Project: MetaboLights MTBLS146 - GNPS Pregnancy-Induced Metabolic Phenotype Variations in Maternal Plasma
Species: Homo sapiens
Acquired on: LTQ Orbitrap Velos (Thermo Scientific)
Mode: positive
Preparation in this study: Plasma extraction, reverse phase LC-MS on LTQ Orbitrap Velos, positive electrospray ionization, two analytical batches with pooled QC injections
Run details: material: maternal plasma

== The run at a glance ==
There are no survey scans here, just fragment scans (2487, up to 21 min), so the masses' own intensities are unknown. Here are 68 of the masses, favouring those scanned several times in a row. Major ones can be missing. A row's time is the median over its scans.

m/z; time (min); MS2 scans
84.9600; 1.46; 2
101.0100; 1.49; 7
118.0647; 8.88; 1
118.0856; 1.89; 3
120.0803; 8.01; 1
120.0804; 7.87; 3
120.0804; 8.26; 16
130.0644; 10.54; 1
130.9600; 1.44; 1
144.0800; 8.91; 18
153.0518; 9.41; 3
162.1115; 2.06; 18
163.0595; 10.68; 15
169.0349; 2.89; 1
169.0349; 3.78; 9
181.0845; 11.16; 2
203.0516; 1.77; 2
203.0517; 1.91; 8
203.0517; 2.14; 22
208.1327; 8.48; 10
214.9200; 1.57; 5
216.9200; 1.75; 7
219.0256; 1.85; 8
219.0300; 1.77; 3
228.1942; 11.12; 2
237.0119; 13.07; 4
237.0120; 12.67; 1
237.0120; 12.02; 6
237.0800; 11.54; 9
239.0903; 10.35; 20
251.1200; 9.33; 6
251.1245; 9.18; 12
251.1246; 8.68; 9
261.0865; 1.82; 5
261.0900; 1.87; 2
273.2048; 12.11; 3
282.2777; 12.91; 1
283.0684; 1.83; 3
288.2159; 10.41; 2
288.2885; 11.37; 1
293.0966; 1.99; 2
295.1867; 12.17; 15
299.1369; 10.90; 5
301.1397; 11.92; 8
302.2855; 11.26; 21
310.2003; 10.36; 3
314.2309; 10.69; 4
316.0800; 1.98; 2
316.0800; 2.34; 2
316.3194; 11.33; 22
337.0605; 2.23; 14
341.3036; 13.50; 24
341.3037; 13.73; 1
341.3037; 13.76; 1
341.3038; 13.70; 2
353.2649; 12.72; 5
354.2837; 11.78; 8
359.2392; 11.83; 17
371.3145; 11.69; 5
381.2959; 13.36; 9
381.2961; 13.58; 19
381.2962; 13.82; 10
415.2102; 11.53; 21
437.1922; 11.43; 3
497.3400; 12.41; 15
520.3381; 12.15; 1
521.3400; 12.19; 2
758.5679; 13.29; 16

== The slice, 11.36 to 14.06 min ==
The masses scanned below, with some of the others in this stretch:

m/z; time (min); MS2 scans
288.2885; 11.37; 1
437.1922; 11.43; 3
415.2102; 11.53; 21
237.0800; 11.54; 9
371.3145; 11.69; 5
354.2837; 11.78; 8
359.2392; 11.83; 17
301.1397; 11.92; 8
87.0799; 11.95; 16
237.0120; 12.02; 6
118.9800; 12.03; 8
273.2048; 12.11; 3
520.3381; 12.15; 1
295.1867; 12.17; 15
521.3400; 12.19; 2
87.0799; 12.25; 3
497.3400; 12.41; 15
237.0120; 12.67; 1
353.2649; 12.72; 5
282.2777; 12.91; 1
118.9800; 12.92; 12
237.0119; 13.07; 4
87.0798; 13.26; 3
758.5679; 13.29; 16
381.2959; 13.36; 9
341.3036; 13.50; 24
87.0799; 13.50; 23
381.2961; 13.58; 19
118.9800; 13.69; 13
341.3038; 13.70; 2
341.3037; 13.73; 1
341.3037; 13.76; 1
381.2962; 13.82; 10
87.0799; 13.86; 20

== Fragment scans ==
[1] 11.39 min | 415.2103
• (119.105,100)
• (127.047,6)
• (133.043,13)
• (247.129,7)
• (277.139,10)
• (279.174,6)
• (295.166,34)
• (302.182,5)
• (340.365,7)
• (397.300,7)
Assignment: Tentative composition C22H32NaO6+. A better scan would help confirm this. Some main peaks are unassigned, so the spectrum may be mixed.

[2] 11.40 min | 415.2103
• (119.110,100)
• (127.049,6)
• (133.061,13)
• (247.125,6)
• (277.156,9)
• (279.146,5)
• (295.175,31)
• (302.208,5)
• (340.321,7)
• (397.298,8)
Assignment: Tentative composition C22H32NaO6+. A better scan would help confirm this. Some main peaks are unassigned, so the spectrum may be mixed.

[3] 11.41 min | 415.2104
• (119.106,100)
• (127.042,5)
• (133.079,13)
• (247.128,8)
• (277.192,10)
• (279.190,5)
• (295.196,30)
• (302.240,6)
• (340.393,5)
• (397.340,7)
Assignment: Tentative composition C22H32NaO6+. A better scan would help confirm this.
Peak assignments:
  119.106 = C6H15O2+
  247.128 = C13H20NaO3+

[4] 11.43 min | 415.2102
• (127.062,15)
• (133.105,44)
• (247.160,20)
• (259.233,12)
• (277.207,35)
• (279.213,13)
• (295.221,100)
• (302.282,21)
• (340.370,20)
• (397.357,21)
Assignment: Tentative composition C24H31O6+. A better scan would help confirm this. Some main peaks are unassigned, so the spectrum may be mixed.

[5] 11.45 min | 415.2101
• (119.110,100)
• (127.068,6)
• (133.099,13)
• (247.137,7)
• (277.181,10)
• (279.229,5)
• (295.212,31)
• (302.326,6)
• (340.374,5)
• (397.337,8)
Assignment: Tentative composition C22H32NaO6+. A better scan would help confirm this. Some main peaks are unassigned, so the spectrum may be mixed.

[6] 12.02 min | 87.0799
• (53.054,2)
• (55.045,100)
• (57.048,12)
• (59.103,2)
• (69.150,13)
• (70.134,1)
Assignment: Ion formula C5H11O+; adduct and structure open. A better scan would help confirm this. Some main peaks are unassigned, so the spectrum may be mixed.

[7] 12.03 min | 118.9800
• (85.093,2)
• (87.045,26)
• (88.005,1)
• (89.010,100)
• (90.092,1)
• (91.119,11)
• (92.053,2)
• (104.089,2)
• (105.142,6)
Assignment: Likely inorganic or metal-containing ion. A better scan would help confirm this.

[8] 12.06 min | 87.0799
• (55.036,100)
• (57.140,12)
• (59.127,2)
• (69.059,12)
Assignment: Tentative composition C5H11O+. A better scan would help confirm this. Some main peaks are unassigned, so the spectrum may be mixed.

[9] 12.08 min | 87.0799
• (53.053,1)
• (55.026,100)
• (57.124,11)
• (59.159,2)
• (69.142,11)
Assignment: Tentative composition C5H11O+. A better scan would help confirm this. Some main peaks are unassigned, so the spectrum may be mixed.

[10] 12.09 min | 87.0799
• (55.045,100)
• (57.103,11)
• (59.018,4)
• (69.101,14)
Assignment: Tentative composition C5H11O+. A better scan would help confirm this. Some main peaks are unassigned, so the spectrum may be mixed.

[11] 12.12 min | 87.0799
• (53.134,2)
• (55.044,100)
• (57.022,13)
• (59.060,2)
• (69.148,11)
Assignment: Tentative composition C5H11O+. Some main peaks are unassigned, so the spectrum may be mixed.

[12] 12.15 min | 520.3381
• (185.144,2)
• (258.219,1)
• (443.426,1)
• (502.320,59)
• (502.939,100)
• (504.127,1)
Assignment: Tentative composition C26H51NO7P+. A better scan would help confirm this. Some main peaks are unassigned, so the spectrum may be mixed.

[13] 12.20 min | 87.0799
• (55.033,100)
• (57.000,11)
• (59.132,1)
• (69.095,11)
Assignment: Ion formula C5H11O+; adduct and structure open. A better scan would help confirm this. Some main peaks are unassigned, so the spectrum may be mixed.

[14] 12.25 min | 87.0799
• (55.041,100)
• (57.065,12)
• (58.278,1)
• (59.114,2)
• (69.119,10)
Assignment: Tentative composition C5H11O+. A better scan would help confirm this. Some main peaks are unassigned, so the spectrum may be mixed.

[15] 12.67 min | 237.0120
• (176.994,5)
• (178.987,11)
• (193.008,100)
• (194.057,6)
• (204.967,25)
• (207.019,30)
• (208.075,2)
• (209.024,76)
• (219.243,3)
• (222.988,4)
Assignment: Likely inorganic or metal-containing ion. A better scan would help confirm this.

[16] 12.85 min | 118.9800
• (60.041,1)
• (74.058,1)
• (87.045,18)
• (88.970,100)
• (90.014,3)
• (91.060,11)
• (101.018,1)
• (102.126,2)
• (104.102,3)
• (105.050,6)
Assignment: Likely inorganic or metal-containing ion. A better scan would help confirm this.

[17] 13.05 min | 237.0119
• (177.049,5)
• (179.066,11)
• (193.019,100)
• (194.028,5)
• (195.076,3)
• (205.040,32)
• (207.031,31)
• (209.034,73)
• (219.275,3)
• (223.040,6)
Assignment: Likely inorganic or metal-containing ion. A better scan would help confirm this.

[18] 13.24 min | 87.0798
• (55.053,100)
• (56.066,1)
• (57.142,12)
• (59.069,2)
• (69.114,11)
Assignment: Tentative composition C5H11O+. Some main peaks are unassigned, so the spectrum may be mixed.

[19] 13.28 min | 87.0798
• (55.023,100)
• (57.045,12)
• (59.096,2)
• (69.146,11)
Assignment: Tentative composition C5H11O+. A better scan would help confirm this. Some main peaks are unassigned, so the spectrum may be mixed.

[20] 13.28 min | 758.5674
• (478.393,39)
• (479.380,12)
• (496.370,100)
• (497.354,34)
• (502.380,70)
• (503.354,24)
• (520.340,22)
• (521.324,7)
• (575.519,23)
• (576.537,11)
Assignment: Ion formula C42H81NO8P+; adduct and structure open. A better scan would help confirm this.
Peak assignments:
  520.340 = C26H51NO7P+
  521.324 = C26H50O8P+
  576.537 = C37H70NO3+

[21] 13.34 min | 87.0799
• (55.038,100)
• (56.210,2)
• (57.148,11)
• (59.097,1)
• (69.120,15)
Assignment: Tentative composition C5H11O+. A better scan would help confirm this. Some main peaks are unassigned, so the spectrum may be mixed.

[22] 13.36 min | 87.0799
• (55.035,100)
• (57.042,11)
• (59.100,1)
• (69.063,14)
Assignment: Ion formula C5H11O+; adduct and structure open. A better scan would help confirm this. Some main peaks are unassigned, so the spectrum may be mixed.

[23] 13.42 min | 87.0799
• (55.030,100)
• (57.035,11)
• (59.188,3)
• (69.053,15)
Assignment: Tentative composition C5H11O+. A better scan would help confirm this. Some main peaks are unassigned, so the spectrum may be mixed.

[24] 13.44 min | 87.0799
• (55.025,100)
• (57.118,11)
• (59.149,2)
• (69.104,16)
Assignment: Tentative composition C5H11O+. A better scan would help confirm this. Some main peaks are unassigned, so the spectrum may be mixed.

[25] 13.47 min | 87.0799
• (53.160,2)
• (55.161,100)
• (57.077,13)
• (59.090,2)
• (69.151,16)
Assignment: Ion formula C5H11O+; adduct and structure open. A better scan would help confirm this. Some main peaks are unassigned, so the spectrum may be mixed.

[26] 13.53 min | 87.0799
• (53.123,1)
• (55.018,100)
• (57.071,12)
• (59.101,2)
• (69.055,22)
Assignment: Tentative composition C5H11O+. A better scan would help confirm this. Some main peaks are unassigned, so the spectrum may be mixed.

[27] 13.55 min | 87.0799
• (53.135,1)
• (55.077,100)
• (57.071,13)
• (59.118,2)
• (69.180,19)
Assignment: Tentative composition C5H11O+. A better scan would help confirm this. Some main peaks are unassigned, so the spectrum may be mixed.

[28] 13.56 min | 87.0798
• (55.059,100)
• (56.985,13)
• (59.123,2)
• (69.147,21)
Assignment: Tentative composition C5H11O+. A better scan would help confirm this. Some main peaks are unassigned, so the spectrum may be mixed.

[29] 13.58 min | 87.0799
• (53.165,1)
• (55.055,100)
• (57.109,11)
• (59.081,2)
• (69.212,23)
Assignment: Tentative composition C5H11O+.
Peak assignments:
  55.055 = C4H7+
Possible structures for C5H10O [M+H]+ (probability):
  2-methylbutanal, CCC(C)C=O, p=0.32
  other, p=0.68

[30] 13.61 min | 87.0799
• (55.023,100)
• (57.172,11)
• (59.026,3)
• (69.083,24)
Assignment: Tentative composition C5H11O+. A better scan would help confirm this. Some main peaks are unassigned, so the spectrum may be mixed.

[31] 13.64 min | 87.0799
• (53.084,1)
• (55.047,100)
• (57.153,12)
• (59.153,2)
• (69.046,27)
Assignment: Tentative composition C5H11O+. A better scan would help confirm this. Some main peaks are unassigned, so the spectrum may be mixed.

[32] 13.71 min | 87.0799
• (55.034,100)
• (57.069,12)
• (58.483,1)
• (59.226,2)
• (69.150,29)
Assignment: Ion formula C5H11O+; adduct and structure open. A better scan would help confirm this. Some main peaks are unassigned, so the spectrum may be mixed.

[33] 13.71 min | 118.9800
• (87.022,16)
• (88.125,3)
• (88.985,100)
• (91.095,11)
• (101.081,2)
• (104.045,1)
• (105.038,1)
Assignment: Likely inorganic or metal-containing ion. A better scan would help confirm this.

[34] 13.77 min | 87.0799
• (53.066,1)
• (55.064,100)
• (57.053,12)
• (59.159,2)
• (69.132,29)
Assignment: Tentative composition C5H11O+. A better scan would help confirm this. Some main peaks are unassigned, so the spectrum may be mixed.

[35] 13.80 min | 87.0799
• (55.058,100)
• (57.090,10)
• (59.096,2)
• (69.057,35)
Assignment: Ion formula C5H11O+; adduct and structure open. A better scan would help confirm this. Some main peaks are unassigned, so the spectrum may be mixed.

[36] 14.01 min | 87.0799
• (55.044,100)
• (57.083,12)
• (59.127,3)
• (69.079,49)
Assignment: Ion formula C5H11O+; adduct and structure open. A better scan would help confirm this. Some main peaks are unassigned, so the spectrum may be mixed.

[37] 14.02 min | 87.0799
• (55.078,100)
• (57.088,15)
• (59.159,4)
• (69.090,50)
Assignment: Tentative composition C5H11O+. A better scan would help confirm this. Some main peaks are unassigned, so the spectrum may be mixed.

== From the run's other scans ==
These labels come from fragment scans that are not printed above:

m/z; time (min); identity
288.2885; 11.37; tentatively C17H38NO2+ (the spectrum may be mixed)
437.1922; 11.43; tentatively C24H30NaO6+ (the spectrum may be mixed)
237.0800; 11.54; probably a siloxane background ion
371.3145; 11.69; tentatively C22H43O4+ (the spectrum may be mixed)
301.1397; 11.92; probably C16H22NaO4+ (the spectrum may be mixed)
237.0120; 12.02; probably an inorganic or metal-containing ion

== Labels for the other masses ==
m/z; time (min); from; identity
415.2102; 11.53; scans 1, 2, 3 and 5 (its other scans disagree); tentatively C22H32NaO6+ (the spectrum may be mixed)
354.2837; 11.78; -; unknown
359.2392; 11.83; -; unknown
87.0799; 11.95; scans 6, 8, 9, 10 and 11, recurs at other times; probably C5H11O+ (the spectrum may be mixed) (perhaps background, or a peak's tail)
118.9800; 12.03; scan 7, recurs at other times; probably an inorganic or metal-containing ion (perhaps background, or a peak's tail)
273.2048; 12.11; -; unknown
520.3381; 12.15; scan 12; tentatively C26H51NO7P+ (the spectrum may be mixed)
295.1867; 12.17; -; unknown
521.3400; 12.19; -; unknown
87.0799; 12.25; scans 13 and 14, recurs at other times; probably C5H11O+ (the spectrum may be mixed) (perhaps background, or a peak's tail)
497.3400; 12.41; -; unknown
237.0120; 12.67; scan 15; probably an inorganic or metal-containing ion
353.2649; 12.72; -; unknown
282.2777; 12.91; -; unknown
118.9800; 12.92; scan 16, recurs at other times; probably an inorganic or metal-containing ion (perhaps background, or a peak's tail)
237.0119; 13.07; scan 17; probably an inorganic or metal-containing ion
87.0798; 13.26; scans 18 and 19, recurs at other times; tentatively C5H11O+ (the spectrum may be mixed) (perhaps background, or a peak's tail)
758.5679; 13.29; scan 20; probably C42H81NO8P+
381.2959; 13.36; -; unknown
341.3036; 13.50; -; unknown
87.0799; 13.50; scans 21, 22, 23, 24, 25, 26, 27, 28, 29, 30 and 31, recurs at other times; tentatively C5H11O+ (the spectrum may be mixed) (perhaps background, or a peak's tail)
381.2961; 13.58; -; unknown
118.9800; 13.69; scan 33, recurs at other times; probably an inorganic or metal-containing ion (perhaps background, or a peak's tail)
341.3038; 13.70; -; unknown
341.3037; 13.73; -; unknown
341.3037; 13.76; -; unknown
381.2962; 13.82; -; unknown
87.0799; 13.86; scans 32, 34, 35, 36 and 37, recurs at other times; probably C5H11O+ (the spectrum may be mixed) (perhaps background, or a peak's tail)